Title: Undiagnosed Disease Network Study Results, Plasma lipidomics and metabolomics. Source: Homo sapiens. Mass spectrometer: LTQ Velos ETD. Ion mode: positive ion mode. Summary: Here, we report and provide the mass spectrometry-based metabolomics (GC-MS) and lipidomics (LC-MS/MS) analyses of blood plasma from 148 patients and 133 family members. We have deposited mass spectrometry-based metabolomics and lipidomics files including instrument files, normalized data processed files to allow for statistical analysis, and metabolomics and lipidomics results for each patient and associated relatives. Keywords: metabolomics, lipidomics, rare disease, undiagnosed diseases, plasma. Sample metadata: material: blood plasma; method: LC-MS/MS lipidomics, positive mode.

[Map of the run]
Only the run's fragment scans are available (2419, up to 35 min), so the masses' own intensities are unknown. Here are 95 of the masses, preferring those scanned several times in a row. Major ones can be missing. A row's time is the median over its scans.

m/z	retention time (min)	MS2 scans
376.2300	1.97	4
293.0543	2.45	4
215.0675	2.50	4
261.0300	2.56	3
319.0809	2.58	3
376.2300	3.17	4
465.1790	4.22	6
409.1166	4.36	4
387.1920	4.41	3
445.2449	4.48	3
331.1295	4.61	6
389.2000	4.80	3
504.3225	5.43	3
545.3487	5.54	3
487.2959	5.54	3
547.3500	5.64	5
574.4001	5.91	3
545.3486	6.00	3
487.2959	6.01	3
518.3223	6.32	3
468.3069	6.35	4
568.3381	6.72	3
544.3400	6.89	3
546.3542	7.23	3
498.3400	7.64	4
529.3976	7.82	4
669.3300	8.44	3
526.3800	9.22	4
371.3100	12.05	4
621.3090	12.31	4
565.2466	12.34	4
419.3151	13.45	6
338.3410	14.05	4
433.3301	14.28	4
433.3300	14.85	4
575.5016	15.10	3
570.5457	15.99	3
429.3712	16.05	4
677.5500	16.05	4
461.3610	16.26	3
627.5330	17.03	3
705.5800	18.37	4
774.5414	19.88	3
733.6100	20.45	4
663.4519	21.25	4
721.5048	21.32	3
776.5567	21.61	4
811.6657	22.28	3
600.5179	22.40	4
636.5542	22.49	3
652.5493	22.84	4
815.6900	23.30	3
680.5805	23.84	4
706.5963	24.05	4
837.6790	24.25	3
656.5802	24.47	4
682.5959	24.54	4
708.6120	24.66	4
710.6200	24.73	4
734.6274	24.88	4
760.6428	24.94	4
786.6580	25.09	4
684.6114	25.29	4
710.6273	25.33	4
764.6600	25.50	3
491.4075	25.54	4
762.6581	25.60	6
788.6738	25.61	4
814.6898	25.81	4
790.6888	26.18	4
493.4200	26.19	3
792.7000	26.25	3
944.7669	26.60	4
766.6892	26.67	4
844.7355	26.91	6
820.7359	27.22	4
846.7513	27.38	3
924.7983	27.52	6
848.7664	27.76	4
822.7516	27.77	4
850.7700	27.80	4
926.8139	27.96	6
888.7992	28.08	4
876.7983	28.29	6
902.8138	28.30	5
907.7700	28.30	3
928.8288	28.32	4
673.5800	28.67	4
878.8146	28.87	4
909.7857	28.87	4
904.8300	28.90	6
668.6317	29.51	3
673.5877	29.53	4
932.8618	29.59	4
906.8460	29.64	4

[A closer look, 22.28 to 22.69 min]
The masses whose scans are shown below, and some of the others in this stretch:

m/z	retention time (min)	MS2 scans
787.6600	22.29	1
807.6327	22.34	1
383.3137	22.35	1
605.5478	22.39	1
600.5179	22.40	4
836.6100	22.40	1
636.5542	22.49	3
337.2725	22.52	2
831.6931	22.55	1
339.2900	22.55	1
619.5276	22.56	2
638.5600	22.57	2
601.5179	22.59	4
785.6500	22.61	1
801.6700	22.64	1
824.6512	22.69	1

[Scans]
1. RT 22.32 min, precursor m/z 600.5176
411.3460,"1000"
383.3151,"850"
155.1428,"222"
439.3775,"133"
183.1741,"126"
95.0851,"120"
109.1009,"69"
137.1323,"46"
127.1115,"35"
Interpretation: Level 3: TG 32:0 | C35H66O6 | [M+NH4]+.
Assigned peaks: m/z 95.0851 C7H11+ | m/z 109.1009 C8H13+ | m/z 137.1323 C10H17+ | m/z 155.1428 C10H19O+ | m/z 183.1741 C12H23O+ | m/z 383.3151 C23H43O4+ | m/z 411.3460 C25H47O4+ | m/z 439.3775 C27H51O4+

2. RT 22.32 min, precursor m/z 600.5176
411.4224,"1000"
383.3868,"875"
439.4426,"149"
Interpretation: Composition C35H70NO6+; not identified further. This scan alone may not settle the call.

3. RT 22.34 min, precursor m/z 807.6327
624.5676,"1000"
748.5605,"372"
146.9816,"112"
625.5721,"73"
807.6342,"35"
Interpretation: Tentatively the lipid SM 40:2;O2 (C45H89N2O6P, [M+Na]+). Confidence 0.51.
Assigned peaks: m/z 146.9816 C2H5NaO4P+ | m/z 624.5676 C40H75NNaO2+ | m/z 748.5605 C42H80NNaO6P+ | m/z 807.6342 precursor

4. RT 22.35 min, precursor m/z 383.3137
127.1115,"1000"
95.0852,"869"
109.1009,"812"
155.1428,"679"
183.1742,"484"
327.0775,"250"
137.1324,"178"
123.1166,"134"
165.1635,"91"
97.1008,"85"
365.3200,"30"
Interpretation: Candidate ion formulas, none certain: C23H43O4+ 0.80. Under C23H43O4+: fragments: 183.1742 C12H23O+, 165.1635 C12H21+, 155.1428 C10H19O+, 137.1324 C10H17+, 127.1115 C8H15O+, 123.1166 C9H15+, 109.1009 C8H13+, 97.1008 C7H13+, 95.0852 C7H11+.

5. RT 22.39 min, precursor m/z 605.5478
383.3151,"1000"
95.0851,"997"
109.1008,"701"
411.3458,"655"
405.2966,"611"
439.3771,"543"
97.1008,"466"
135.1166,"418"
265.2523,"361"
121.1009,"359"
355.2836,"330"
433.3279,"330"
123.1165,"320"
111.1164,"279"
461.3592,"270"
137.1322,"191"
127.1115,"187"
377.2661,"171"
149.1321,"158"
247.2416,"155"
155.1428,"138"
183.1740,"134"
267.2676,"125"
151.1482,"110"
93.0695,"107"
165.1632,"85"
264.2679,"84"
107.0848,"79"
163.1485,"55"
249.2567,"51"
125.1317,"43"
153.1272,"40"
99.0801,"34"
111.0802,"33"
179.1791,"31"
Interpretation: Ion C39H73O4+, likely [M+H-H2O]+ of C39H74O5; structure open. Confidence 0.87.
Assigned peaks: m/z 93.0695 C7H9+ | m/z 95.0851 C7H11+ | m/z 97.1008 C7H13+ | m/z 107.0848 C8H11+ | m/z 109.1008 C8H13+ | m/z 111.1164 C8H15+ | m/z 121.1009 C9H13+ | m/z 123.1165 C9H15+ | m/z 125.1317 C9H17+ | m/z 127.1115 C8H15O+ | m/z 135.1166 C10H15+ | m/z 137.1322 C10H17+ | m/z 149.1321 C11H17+ | m/z 151.1482 C11H19+ | m/z 155.1428 C10H19O+ | m/z 163.1485 C12H19+ | m/z 165.1632 C12H21+ | m/z 183.1740 C12H23O+ | m/z 247.2416 C18H31+ | m/z 249.2567 C18H33+ | m/z 265.2523 C18H33O+ | m/z 267.2676 C18H35O+ | m/z 355.2836 C21H39O4+ | m/z 383.3151 C23H43O4+ | m/z 411.3458 C25H47O4+ | m/z 439.3771 C27H51O4+

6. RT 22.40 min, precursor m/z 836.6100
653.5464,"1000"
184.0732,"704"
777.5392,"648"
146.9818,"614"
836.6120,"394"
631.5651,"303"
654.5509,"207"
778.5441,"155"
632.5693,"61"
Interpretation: Tentatively the lipid PC 38:2 (C46H88NO8P, [M+Na]+). Another ion of the same compound would help confirm this. Confidence 0.61.
Assigned peaks: m/z 146.9818 C2H5NaO4P+ | m/z 631.5651 C41H75O4+ | m/z 777.5392 C43H79NaO8P+ | m/z 836.6120 precursor

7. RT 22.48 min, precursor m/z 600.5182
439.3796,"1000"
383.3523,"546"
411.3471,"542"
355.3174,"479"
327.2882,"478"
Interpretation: Composition C35H70NO6+; not identified further. Confidence 0.96.
Assigned peaks: m/z 327.2882 C20H39O3+ | m/z 383.3523 C24H47O3+ | m/z 411.3471 C25H47O4+

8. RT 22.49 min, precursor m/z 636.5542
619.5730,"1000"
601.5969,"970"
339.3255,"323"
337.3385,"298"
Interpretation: Tentative composition C39H74NO5+. This scan alone may not settle the call. Some main peaks are unassigned, so the spectrum may be mixed.

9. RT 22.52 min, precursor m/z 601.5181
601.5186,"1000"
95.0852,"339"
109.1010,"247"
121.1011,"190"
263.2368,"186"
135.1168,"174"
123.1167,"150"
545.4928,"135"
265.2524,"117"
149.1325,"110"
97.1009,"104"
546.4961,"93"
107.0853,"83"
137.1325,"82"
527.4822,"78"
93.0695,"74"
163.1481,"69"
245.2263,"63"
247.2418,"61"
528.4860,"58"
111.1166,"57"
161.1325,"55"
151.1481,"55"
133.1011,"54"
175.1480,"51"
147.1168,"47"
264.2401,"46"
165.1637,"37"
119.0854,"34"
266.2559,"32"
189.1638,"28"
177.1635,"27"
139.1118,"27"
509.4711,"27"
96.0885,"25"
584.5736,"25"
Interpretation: Ion C39H69O4+, likely [M+H-H2O]+ of C39H70O5; structure open. Confidence 0.85.
Assigned peaks: m/z 93.0695 C7H9+ | m/z 95.0852 C7H11+ | m/z 97.1009 C7H13+ | m/z 107.0853 C8H11+ | m/z 109.1010 C8H13+ | m/z 111.1166 C8H15+ | m/z 119.0854 C9H11+ | m/z 121.1011 C9H13+ | m/z 123.1167 C9H15+ | m/z 133.1011 C10H13+ | m/z 135.1168 C10H15+ | m/z 137.1325 C10H17+ | m/z 139.1118 C9H15O+ | m/z 147.1168 C11H15+ | m/z 149.1325 C11H17+ | m/z 151.1481 C11H19+ | m/z 161.1325 C12H17+ | m/z 163.1481 C12H19+ | m/z 165.1637 C12H21+ | m/z 175.1480 C13H19+ | m/z 177.1635 C13H21+ | m/z 189.1638 C14H21+ | m/z 245.2263 C18H29+ | m/z 247.2418 C18H31+ | m/z 263.2368 C18H31O+ | m/z 265.2524 C18H33O+ | m/z 509.4711 C36H61O+ | m/z 527.4822 C36H63O2+ | m/z 545.4928 C36H65O3+ | m/z 601.5186 precursor

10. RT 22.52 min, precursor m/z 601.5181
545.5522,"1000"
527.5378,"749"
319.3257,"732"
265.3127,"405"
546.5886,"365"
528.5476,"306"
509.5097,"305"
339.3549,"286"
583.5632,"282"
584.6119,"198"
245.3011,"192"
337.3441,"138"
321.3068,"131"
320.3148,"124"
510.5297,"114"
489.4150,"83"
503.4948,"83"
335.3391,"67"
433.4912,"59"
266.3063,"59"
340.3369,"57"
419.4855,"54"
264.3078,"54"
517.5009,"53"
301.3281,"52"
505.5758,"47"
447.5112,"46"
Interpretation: Tentative composition C39H69O4+. This scan alone may not settle the call.

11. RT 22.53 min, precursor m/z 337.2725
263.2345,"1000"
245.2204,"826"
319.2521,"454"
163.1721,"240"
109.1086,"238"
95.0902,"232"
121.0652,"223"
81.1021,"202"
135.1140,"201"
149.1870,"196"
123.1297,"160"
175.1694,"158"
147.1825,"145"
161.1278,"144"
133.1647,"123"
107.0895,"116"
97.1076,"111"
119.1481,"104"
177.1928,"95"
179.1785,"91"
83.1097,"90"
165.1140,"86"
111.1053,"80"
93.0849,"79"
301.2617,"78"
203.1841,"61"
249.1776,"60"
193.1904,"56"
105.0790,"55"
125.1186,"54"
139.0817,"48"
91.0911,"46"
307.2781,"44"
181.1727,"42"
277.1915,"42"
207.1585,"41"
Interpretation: Composition C21H37O3+; not identified further.

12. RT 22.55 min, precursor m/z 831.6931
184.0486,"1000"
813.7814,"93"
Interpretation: Probably SM 42:1;O3, C47H95N2O7P, as [M+H]+. This scan alone may not settle the call. Confidence 0.73.

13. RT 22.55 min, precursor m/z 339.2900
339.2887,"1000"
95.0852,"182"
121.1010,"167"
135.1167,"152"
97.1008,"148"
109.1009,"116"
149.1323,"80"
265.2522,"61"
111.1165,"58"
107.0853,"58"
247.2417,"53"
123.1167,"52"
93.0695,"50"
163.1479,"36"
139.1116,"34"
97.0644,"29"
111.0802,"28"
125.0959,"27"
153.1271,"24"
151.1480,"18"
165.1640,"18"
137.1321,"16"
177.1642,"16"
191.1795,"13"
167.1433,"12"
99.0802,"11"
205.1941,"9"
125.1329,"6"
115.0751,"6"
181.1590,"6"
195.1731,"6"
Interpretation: Ion C21H39O3+, likely [M+H-H2O]+ of C21H40O4; structure open. Confidence 0.84.
Assigned peaks: m/z 93.0695 C7H9+ | m/z 95.0852 C7H11+ | m/z 97.0644 C6H9O+ | m/z 97.1008 C7H13+ | m/z 99.0802 C6H11O+ | m/z 107.0853 C8H11+ | m/z 109.1009 C8H13+ | m/z 111.0802 C7H11O+ | m/z 111.1165 C8H15+ | m/z 121.1010 C9H13+ | m/z 123.1167 C9H15+ | m/z 125.0959 C8H13O+ | m/z 135.1167 C10H15+ | m/z 137.1321 C10H17+ | m/z 139.1116 C9H15O+ | m/z 149.1323 C11H17+ | m/z 151.1480 C11H19+ | m/z 153.1271 C10H17O+ | m/z 163.1479 C12H19+ | m/z 165.1640 C12H21+ | m/z 167.1433 C11H19O+ | m/z 177.1642 C13H21+ | m/z 191.1795 C14H23+ | m/z 205.1941 C15H25+ | m/z 247.2417 C18H31+ | m/z 265.2522 C18H33O+ | m/z 339.2887 precursor

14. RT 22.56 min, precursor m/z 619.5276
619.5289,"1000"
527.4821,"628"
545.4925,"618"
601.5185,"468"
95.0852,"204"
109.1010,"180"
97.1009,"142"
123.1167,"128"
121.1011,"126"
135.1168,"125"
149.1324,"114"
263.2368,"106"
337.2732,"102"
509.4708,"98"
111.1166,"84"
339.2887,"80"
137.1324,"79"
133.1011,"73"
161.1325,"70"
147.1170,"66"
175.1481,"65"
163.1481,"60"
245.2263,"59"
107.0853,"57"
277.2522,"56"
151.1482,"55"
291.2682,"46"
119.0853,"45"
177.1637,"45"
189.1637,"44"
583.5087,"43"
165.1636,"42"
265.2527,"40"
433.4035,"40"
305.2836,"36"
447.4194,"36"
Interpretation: Ion C39H71O5+, likely [M+H]+ of C39H70O5; structure open. Confidence 0.85.
Assigned peaks: m/z 95.0852 C7H11+ | m/z 97.1009 C7H13+ | m/z 107.0853 C8H11+ | m/z 109.1010 C8H13+ | m/z 111.1166 C8H15+ | m/z 119.0853 C9H11+ | m/z 121.1011 C9H13+ | m/z 123.1167 C9H15+ | m/z 133.1011 C10H13+ | m/z 135.1168 C10H15+ | m/z 137.1324 C10H17+ | m/z 147.1170 C11H15+ | m/z 149.1324 C11H17+ | m/z 151.1482 C11H19+ | m/z 161.1325 C12H17+ | m/z 163.1481 C12H19+ | m/z 165.1636 C12H21+ | m/z 175.1481 C13H19+ | m/z 177.1637 C13H21+ | m/z 189.1637 C14H21+ | m/z 245.2263 C18H29+ | m/z 263.2368 C18H31O+ | m/z 265.2527 C18H33O+ | m/z 277.2522 C19H33O+ | m/z 291.2682 C20H35O+ | m/z 305.2836 C21H37O+ | m/z 337.2732 C21H37O3+ | m/z 339.2887 C21H39O3+ | m/z 433.4035 C29H53O2+ | m/z 447.4194 C30H55O2+ | m/z 509.4708 C36H61O+ | m/z 527.4821 C36H63O2+ | m/z 545.4925 C36H65O3+ | m/z 583.5087 C39H67O3+ | m/z 601.5185 C39H69O4+ | m/z 619.5289 precursor

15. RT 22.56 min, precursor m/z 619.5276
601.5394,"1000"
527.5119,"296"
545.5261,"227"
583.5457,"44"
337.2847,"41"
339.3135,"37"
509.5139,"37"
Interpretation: Reads as inorganic or metal-containing ion. Confidence 0.80.

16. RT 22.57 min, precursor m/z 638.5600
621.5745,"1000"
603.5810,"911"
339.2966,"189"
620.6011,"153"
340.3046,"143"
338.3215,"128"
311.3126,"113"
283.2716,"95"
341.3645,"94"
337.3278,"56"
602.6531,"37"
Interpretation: Tentative composition C39H74NO5+. The selected precursor is its M+2 isotope peak.

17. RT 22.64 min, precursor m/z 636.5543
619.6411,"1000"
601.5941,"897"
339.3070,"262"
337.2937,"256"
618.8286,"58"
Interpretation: Appears at about the same time as scan 14, and the two masses fit one molecule, C39H70O5, as [M+H]+ there and [M+NH4]+ here. From this scan alone: Reads as inorganic or metal-containing ion. Confidence 0.80.

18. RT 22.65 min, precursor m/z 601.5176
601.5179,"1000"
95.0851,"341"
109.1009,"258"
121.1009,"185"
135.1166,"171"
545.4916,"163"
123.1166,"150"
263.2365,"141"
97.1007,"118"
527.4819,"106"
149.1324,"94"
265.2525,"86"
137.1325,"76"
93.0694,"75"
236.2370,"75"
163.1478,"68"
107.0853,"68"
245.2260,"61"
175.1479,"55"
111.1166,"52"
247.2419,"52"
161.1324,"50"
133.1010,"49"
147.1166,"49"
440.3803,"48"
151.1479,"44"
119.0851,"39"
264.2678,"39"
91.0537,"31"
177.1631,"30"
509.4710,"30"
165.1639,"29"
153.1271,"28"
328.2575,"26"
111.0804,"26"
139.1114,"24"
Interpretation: Ion C39H69O4+, likely [M+H-H2O]+ of C39H70O5; structure open. Confidence 0.85.
Assigned peaks: m/z 91.0537 C7H7+ | m/z 93.0694 C7H9+ | m/z 95.0851 C7H11+ | m/z 97.1007 C7H13+ | m/z 107.0853 C8H11+ | m/z 109.1009 C8H13+ | m/z 111.0804 C7H11O+ | m/z 111.1166 C8H15+ | m/z 119.0851 C9H11+ | m/z 121.1009 C9H13+ | m/z 123.1166 C9H15+ | m/z 133.1010 C10H13+ | m/z 135.1166 C10H15+ | m/z 137.1325 C10H17+ | m/z 139.1114 C9H15O+ | m/z 147.1166 C11H15+ | m/z 149.1324 C11H17+ | m/z 151.1479 C11H19+ | m/z 153.1271 C10H17O+ | m/z 161.1324 C12H17+ | m/z 163.1478 C12H19+ | m/z 165.1639 C12H21+ | m/z 175.1479 C13H19+ | m/z 177.1631 C13H21+ | m/z 245.2260 C18H29+ | m/z 247.2419 C18H31+ | m/z 263.2365 C18H31O+ | m/z 265.2525 C18H33O+ | m/z 509.4710 C36H61O+ | m/z 527.4819 C36H63O2+ | m/z 545.4916 C36H65O3+ | m/z 601.5179 precursor

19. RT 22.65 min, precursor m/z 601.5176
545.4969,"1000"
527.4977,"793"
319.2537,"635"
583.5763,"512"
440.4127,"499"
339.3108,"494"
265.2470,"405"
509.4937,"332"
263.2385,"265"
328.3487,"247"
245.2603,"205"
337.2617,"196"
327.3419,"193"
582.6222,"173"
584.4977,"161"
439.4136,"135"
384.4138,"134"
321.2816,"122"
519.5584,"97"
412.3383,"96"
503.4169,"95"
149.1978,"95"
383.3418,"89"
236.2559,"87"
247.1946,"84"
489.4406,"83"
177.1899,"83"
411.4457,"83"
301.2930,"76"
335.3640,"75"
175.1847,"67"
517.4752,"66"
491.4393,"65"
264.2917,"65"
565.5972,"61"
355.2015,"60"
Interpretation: Tentative composition C39H69O4+.

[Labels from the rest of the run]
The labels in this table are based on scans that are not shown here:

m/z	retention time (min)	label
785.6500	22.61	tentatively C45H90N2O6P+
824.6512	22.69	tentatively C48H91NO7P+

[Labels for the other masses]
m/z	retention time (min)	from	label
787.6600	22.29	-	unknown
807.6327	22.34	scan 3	tentatively SM 40:2;O2, C45H89N2O6P [M+Na]+
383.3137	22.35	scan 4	unknown
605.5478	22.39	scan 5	probably C39H74O5 [M+H-H2O]+
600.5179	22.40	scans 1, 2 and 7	TG 32:0, C35H66O6 [M+NH4]+
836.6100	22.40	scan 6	tentatively PC 38:2, C46H88NO8P [M+Na]+
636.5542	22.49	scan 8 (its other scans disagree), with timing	probably [M+NH4]+ of the molecule that gives 619.5276 (C39H70O5)
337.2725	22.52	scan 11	probably C21H37O3+
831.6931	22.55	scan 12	likely SM 42:1;O3, C47H95N2O7P [M+H]+
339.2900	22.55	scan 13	probably C21H40O4 [M+H-H2O]+
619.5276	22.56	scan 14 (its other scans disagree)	probably C39H70O5 [M+H]+
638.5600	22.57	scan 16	perhaps an isotope peak of C39H74NO5+
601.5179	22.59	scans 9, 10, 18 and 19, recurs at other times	probably C39H70O5 [M+H-H2O]+ (perhaps background, or a peak's tail)
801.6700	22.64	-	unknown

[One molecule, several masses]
- At 22.56 min, 2 masses probably come from one molecule, C39H70O5: 619.5276 [M+H]+ and 636.5542 [M+NH4]+.